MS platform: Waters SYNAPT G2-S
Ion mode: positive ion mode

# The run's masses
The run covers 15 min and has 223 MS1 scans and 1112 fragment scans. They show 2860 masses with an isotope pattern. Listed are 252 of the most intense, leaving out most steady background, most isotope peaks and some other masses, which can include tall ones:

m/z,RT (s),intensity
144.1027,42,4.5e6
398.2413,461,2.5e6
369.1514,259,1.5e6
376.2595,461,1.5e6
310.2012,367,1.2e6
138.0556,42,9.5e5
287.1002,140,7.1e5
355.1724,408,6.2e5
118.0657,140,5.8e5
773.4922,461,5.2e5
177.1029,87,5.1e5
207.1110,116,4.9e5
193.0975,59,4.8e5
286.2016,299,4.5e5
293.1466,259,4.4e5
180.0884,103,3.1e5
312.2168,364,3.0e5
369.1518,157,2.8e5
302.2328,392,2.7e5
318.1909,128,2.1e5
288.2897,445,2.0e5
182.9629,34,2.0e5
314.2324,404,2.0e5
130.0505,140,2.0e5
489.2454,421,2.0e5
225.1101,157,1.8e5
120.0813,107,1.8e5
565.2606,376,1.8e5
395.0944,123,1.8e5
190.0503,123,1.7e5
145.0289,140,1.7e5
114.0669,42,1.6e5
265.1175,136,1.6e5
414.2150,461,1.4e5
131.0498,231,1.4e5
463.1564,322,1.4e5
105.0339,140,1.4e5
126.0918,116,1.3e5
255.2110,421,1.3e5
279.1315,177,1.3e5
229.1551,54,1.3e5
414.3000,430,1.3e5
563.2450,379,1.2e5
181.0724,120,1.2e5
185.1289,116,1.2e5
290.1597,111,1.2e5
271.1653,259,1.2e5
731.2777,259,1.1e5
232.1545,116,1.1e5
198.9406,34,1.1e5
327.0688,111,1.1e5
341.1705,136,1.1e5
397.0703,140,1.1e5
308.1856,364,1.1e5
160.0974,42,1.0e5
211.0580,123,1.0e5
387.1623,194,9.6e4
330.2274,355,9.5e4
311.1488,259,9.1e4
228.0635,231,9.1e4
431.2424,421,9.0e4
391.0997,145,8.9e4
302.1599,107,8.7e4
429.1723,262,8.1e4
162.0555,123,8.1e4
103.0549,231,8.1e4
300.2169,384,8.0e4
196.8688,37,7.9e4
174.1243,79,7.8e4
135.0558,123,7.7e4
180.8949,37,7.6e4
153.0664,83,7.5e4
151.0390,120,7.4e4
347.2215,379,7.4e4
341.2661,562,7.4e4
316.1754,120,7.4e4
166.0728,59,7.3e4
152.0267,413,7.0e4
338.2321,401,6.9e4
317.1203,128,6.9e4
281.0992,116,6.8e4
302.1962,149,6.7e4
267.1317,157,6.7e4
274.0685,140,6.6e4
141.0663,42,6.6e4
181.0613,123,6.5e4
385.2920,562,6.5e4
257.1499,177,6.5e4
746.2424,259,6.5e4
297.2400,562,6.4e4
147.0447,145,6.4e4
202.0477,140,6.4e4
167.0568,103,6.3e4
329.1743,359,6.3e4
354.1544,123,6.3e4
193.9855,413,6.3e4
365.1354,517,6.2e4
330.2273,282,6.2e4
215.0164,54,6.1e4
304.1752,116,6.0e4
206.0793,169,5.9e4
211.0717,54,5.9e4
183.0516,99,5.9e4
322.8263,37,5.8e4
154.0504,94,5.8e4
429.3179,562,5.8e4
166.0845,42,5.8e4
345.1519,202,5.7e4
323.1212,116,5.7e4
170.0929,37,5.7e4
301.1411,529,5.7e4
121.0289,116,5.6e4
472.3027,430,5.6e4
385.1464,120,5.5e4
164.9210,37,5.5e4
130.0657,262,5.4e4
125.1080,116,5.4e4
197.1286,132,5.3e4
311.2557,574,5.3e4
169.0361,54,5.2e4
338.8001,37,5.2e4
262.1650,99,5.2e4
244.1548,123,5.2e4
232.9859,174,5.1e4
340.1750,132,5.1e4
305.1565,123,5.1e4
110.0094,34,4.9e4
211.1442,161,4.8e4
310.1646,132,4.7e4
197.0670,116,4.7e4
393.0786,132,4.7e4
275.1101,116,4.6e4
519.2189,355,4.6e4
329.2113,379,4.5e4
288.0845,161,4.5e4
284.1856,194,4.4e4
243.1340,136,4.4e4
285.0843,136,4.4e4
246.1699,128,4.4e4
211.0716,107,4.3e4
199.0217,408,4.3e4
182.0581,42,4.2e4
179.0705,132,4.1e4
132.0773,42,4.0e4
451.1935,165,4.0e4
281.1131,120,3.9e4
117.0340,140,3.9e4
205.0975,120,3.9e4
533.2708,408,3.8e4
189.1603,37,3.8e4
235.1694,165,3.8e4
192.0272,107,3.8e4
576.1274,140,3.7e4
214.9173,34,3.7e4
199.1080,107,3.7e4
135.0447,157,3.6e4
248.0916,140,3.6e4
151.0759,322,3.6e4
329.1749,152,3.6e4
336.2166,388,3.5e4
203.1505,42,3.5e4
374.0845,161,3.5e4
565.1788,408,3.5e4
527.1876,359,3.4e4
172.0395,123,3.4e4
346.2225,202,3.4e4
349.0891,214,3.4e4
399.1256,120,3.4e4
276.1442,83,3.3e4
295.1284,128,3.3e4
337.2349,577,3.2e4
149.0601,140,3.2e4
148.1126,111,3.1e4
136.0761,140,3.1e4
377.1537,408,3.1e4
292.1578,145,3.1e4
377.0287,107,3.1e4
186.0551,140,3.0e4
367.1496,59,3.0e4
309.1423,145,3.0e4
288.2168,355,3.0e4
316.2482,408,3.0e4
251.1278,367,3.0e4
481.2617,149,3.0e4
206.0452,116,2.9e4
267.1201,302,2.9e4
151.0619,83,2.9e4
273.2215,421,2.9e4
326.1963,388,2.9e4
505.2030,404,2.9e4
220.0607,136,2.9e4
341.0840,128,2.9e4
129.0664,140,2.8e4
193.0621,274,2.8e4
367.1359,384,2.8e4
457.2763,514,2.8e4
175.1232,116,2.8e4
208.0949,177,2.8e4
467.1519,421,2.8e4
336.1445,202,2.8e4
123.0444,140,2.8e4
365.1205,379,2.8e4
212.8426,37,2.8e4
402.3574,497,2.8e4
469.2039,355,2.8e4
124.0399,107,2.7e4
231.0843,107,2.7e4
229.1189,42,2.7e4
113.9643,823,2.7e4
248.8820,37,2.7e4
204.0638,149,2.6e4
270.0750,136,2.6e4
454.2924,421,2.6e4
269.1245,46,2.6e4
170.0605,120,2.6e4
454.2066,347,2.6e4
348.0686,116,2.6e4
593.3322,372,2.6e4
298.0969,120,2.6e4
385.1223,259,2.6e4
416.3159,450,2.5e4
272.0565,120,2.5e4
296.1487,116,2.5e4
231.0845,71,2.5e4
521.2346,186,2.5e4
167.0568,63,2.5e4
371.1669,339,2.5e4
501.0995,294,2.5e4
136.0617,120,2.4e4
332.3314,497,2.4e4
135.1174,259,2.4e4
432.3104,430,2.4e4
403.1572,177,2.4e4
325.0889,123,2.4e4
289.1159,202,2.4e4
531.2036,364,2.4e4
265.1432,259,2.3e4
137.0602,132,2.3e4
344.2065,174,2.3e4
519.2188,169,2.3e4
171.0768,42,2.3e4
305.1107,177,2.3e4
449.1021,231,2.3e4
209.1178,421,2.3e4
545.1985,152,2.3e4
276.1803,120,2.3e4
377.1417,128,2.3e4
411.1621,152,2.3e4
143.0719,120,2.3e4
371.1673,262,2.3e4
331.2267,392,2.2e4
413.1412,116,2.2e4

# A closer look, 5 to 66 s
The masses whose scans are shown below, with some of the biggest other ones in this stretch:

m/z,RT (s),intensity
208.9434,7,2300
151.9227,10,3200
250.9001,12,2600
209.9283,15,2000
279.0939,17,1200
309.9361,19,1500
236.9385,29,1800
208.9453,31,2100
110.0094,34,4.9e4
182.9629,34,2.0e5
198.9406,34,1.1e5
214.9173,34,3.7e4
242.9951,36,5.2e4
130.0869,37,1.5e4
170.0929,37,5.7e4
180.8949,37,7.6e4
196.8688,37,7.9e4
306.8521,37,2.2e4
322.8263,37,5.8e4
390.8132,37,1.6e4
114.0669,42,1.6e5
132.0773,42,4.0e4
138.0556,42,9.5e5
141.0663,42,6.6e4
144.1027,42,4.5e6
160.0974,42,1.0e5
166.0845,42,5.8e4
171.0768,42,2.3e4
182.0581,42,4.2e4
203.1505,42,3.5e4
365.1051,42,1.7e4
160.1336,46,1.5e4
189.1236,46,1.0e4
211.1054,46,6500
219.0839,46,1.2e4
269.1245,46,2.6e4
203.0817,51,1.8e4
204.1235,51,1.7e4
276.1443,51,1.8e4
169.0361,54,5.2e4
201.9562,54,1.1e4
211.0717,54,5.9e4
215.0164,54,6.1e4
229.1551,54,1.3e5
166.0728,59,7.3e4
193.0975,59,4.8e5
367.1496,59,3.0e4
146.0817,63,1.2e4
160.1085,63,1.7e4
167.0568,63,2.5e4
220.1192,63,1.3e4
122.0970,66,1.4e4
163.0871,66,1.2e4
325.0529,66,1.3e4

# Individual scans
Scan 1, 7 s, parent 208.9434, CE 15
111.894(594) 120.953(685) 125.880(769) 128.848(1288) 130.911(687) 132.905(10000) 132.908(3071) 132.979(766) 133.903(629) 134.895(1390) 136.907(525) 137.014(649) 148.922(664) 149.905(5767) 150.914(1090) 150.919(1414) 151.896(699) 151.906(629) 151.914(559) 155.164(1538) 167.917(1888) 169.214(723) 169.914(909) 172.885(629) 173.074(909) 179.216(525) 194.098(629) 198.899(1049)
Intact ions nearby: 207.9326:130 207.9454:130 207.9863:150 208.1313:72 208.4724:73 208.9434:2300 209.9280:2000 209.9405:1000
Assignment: Reads as inorganic or metal-containing ion. A better scan would help confirm this. (p = 0.78)

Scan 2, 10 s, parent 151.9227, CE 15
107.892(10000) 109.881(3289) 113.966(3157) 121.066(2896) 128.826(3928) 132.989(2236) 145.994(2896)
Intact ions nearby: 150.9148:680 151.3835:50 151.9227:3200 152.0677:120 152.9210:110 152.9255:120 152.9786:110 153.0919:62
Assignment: Reads as inorganic or metal-containing ion. A better scan would help confirm this. (p = 0.73)

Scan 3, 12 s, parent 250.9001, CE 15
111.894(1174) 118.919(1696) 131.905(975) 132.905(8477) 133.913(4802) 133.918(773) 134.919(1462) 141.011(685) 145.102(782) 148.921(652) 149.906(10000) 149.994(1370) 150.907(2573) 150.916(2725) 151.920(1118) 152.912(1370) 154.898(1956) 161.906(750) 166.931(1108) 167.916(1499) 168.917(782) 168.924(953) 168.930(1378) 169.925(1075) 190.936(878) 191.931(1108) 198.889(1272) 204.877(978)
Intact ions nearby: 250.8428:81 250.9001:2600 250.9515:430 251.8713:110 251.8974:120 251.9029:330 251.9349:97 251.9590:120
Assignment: Reads as inorganic or metal-containing ion. A better scan would help confirm this. (p = 0.78)

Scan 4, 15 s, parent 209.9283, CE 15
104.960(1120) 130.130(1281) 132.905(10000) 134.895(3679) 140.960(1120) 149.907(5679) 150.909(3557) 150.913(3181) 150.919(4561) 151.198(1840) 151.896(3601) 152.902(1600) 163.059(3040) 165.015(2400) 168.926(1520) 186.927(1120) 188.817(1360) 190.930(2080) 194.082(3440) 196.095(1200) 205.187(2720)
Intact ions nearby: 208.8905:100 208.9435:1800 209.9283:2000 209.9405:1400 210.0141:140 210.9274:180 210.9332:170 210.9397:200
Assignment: Reads as inorganic or metal-containing ion. A better scan would help confirm this. (p = 0.78) The spectrum may be mixed.

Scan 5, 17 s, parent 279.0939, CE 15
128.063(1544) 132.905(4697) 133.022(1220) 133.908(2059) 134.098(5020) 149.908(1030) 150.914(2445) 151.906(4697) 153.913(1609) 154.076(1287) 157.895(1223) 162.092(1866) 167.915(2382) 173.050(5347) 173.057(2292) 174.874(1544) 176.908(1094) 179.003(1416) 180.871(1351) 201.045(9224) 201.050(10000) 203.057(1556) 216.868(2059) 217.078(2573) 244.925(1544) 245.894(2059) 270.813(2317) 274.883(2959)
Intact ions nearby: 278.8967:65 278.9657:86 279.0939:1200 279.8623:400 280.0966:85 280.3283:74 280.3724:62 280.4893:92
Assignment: Ion formula probably C18H16OP+. Much of the strong signal is not assigned to this ion.

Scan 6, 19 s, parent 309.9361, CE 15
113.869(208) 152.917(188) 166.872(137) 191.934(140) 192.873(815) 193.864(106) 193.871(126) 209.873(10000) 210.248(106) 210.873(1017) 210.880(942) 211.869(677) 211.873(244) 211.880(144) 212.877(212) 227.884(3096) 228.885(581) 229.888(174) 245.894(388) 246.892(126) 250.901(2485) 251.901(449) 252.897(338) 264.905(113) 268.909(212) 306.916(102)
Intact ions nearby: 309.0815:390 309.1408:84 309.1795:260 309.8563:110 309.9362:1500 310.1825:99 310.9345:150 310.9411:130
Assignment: Reads as inorganic or metal-containing ion. (p = 0.80)

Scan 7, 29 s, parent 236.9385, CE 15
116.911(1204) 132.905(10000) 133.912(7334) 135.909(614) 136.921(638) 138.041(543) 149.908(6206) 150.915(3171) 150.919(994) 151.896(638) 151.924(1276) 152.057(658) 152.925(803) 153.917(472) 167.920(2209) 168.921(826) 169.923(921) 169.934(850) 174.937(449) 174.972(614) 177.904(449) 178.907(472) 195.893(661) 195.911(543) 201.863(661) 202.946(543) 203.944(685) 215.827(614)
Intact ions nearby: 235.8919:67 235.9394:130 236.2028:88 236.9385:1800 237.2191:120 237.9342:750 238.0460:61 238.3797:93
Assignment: Reads as inorganic or metal-containing ion. (p = 0.80)

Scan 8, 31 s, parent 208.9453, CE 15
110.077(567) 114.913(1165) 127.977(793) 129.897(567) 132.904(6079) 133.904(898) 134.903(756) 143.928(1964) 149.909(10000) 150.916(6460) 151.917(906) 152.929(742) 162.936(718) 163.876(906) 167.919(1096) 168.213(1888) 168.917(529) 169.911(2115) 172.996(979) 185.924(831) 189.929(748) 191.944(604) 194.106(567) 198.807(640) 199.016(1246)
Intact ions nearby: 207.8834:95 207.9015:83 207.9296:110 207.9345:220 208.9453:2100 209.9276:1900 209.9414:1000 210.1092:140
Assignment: Reads as inorganic or metal-containing ion. (p = 0.80)

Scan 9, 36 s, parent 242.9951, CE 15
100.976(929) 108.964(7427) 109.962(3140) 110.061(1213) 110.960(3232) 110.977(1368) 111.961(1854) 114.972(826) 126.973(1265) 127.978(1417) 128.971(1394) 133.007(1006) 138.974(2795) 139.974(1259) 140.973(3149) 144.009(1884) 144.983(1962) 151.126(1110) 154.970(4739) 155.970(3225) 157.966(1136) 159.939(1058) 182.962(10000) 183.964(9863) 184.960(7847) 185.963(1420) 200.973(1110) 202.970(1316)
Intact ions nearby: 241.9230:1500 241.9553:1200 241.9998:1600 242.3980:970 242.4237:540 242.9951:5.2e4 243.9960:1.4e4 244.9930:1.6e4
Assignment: Reads as inorganic or metal-containing ion. (p = 0.80)

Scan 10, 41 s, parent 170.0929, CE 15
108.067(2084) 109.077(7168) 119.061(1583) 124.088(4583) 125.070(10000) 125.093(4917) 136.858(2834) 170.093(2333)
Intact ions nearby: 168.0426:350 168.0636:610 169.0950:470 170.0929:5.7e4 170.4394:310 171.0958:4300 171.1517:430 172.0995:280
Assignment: C7H12N3O2+; most likely C7H11N3O2 as [M+H]+. No structure assigned.

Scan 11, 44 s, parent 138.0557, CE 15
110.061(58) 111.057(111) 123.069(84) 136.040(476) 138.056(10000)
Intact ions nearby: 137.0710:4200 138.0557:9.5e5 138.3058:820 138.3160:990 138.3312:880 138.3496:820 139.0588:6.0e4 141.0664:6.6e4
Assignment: Ion formula probably C7H8NO2+.

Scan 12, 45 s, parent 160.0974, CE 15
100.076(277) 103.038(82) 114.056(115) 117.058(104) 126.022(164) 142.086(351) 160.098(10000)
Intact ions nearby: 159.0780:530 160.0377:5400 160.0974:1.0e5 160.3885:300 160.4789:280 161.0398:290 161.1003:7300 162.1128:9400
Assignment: C7H14NO3+; most likely C7H13NO3 as [M+H]+. No structure assigned. (p = 0.74).
Peak assignments: 160.098 C7H14NO3+ precursor; 142.086 C7H12NO2+ (H2O lost); 114.056 C5H8NO2+ (C2H6O lost); 100.076 C5H10NO+ (C2H4O2 lost)
Ranked candidates for C7H13NO3 [M+H]+: C2:0 N-Acyl 5-aminovaleric acid, CC(=O)NCCCCC(=O)O, p=0.34; COC(=O)C1CC(O)CCN1, p=0.05; CC(=O)C=C(O)NCC(C)O, p=0.04; none of these, p=0.57

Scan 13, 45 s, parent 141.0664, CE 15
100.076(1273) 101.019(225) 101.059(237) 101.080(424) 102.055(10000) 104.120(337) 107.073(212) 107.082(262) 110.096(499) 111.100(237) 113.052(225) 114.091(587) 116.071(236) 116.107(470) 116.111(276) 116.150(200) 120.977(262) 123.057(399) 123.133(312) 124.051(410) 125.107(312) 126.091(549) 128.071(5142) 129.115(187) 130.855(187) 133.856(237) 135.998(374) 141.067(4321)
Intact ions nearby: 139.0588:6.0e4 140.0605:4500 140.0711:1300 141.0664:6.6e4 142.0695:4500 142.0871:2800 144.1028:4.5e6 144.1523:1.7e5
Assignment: The ion is C6H9N2O2+. A better scan would help confirm this. (p = 0.91).
Peak assignments: 141.067 C6H9N2O2+ precursor; 102.055 C4H8NO2+ (C2HN lost)

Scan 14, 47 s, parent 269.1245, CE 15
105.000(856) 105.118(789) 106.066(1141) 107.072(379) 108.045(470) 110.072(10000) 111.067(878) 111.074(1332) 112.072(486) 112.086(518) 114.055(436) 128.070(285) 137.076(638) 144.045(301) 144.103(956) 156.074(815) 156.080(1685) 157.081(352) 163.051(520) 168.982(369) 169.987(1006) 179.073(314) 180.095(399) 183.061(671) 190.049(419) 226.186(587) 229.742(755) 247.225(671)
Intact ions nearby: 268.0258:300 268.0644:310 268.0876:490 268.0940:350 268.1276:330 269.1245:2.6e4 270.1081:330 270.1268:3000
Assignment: Ion formula probably C11H17N4O4+. (p = 0.84). Class: Carboxylic acids and derivatives.
Peak assignments: 190.049 C10H8NO3+; 163.051 C8H7N2O2+; 144.103 C7H14NO2+; 114.055 C5H8NO2+; 112.086 C5H10N3+; 111.067 C4H7N4+; 110.072 C5H8N3+; 108.045 C6H6NO+; 106.066 C7H8N+
Ranked candidates for C11H16N4O4 [M+H]+: N-Acetyl-L-carnosine, CC(=O)NCCC(=O)NC(Cc1cnc[nH]1)C(=O)O, p=0.31; Hydroxyprolyl-Histidine, O=C(O)C(Cc1cnc[nH]1)NC(=O)C1CC(O)CN1, p=0.04; none of these, p=0.65

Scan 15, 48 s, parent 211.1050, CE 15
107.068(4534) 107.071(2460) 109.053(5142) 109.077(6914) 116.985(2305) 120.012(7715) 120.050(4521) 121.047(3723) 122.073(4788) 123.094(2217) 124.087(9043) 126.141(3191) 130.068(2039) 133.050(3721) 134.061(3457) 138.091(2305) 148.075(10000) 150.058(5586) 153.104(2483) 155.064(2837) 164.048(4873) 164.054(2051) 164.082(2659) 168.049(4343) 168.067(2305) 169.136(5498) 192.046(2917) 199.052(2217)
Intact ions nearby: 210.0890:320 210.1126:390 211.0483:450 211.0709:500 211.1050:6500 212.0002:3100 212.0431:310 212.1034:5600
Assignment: No confident formula. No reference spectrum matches.

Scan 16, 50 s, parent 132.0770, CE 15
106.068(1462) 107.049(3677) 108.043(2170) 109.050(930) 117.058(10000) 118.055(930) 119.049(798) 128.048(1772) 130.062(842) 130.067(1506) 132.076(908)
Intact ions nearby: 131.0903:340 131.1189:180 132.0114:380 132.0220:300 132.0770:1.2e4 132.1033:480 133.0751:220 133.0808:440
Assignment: The ion is C4H10N3O2+. A better scan would help confirm this. Much of the strong signal is not assigned to this ion.

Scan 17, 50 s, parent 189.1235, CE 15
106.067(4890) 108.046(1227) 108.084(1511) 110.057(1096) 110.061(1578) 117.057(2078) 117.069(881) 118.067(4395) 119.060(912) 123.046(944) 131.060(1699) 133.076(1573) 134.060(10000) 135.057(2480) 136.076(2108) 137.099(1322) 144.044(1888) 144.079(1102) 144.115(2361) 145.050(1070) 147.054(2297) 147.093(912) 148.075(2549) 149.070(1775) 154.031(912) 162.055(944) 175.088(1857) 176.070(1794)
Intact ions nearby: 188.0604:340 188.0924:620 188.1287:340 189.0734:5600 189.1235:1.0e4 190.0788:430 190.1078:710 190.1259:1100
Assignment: No confident formula. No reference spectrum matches.

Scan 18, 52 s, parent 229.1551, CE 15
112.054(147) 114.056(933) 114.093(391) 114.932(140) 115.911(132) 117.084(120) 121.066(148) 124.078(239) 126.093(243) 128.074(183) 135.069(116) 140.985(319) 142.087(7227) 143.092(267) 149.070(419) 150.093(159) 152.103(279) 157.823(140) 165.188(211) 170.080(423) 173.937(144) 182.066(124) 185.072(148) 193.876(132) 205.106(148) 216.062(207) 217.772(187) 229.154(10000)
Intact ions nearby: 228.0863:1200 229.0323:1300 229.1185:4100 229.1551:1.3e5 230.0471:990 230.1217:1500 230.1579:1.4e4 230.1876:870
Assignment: Tentatively Tmap, CC(C(=O)N1CCCC1C(=O)[O-])[N+](C)(C)C (C11H20N2O3, [M+H]+). A better scan would help confirm this. (p = 0.67).
Peak assignments: 229.154 C11H21N2O3+ precursor; 149.070 C8H9N2O+; 142.087 C7H12NO2+ (C4H9NO lost); 114.056 C5H8NO2+
Ranked candidates for C11H20N2O3 [M+H]+: Tmap, CC(C(=O)N1CCCC1C(=O)[O-])[N+](C)(C)C, p=0.67; none of these, p=0.33

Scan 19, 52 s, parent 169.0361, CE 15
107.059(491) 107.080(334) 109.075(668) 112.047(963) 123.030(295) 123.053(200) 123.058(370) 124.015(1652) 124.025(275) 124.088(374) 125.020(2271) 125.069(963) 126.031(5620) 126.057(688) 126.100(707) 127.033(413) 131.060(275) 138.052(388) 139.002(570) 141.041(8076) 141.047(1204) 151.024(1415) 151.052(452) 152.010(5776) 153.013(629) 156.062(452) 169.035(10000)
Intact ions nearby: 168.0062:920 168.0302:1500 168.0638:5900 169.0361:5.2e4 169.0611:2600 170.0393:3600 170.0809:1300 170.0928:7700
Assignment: Tentatively Uric acid, O=c1[nH]c(=O)c2[nH]c(O)nc2[nH]1 (C5H4N4O3, [M+H]+). A better scan would help confirm this. (p = 0.57).
Peak assignments: 169.035 C5H5N4O3+ precursor; 151.024 C5H3N4O2+ (H2O lost); 141.041 C4H5N4O2+ (CO lost); 126.031 C4H4N3O2+ (HNCO lost); 124.015 C4H2N3O2+ (CH3NO lost)
Ranked candidates for C5H4N4O3 [M+H]+: Uric acid, O=c1[nH]c(=O)c2[nH]c(O)nc2[nH]1, p=0.57; none of these, p=0.43

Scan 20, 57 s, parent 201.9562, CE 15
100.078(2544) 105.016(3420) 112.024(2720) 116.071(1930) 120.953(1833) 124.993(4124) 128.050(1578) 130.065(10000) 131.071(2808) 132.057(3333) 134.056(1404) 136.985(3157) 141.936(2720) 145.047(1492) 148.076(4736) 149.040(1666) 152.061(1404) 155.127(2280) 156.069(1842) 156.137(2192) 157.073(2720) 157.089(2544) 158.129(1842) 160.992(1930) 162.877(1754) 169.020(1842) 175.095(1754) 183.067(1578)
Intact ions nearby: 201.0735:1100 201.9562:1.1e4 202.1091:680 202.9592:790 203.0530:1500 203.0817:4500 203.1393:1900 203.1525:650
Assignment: Precursor loses C2H4O2 to 141.936. No confident formula. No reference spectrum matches.

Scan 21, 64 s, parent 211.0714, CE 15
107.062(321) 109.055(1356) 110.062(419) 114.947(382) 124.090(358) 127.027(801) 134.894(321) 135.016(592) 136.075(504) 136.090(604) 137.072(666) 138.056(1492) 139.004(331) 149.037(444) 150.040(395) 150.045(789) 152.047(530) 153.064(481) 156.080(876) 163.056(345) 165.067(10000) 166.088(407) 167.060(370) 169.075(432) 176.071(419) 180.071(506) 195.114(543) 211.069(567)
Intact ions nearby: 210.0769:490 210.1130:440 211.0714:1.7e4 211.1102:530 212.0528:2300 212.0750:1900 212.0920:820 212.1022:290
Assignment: Tentatively 2-[(1-methyl-6-oxopyridine-3-carbonyl)amino]acetic acid, Cn1cc(C(=O)NCC(=O)O)ccc1=O (C9H10N2O4, [M+H]+). (p = 0.58). Class: Carboxylic acids and derivatives. A better scan would help confirm this.
Peak assignments: 211.069 C9H11N2O4+ precursor; 165.067 C8H9N2O2+ (CH2O2 lost); 138.056 C7H8NO2+ (C2H3NO2 lost); 137.072 C7H9N2O+ (C2H2O3 lost); 136.075 C8H10NO+ (CHNO3 lost)
Ranked candidates for C9H10N2O4 [M+H]+: 2-[(1-methyl-6-oxopyridine-3-carbonyl)amino]acetic acid, Cn1cc(C(=O)NCC(=O)O)ccc1=O, p=0.58; none of these, p=0.42

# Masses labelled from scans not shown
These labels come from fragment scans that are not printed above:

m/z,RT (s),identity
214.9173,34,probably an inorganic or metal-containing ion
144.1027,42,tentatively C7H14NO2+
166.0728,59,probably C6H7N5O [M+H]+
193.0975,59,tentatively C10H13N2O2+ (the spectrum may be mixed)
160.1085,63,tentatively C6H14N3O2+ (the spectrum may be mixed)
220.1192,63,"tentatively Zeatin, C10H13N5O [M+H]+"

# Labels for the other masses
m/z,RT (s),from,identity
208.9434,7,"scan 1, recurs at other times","probably an inorganic or metal-containing ion (perhaps background, or a peak's tail)"
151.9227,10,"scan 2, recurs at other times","probably an inorganic or metal-containing ion (perhaps background, or a peak's tail)"
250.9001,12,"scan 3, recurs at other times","probably an inorganic or metal-containing ion (perhaps background, or a peak's tail)"
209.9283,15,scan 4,probably an inorganic or metal-containing ion
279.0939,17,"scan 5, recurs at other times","tentatively C18H16OP+ (the spectrum may be mixed) (perhaps background, or a peak's tail)"
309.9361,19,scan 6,probably an inorganic or metal-containing ion
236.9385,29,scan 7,probably an inorganic or metal-containing ion
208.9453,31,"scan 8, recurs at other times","probably an inorganic or metal-containing ion (perhaps background, or a peak's tail)"
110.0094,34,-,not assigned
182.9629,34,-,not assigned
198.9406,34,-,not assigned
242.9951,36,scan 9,probably an inorganic or metal-containing ion
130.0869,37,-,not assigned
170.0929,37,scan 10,probably C7H11N3O2 [M+H]+
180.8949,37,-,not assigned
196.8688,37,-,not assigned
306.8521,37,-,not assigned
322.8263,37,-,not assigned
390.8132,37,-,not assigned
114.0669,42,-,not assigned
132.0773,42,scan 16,probably C4H10N3O2+ (the spectrum may be mixed)
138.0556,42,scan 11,tentatively C7H8NO2+
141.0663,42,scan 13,probably C6H9N2O2+
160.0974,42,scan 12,probably C7H13NO3 [M+H]+
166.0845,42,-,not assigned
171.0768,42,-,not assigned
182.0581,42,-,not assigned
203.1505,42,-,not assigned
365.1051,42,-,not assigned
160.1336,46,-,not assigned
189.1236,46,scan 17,not assigned
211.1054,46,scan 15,not assigned
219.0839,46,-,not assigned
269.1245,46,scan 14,tentatively C11H17N4O4+
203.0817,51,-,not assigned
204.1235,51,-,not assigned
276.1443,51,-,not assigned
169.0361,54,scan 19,"tentatively Uric acid, C5H4N4O3 [M+H]+"
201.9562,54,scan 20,not assigned
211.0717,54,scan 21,"tentatively 2-[(1-methyl-6-oxopyridine-3-carbonyl)amino]acetic acid, C9H10N2O4 [M+H]+"
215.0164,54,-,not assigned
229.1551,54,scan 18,"tentatively Tmap, C11H20N2O3 [M+H]+"
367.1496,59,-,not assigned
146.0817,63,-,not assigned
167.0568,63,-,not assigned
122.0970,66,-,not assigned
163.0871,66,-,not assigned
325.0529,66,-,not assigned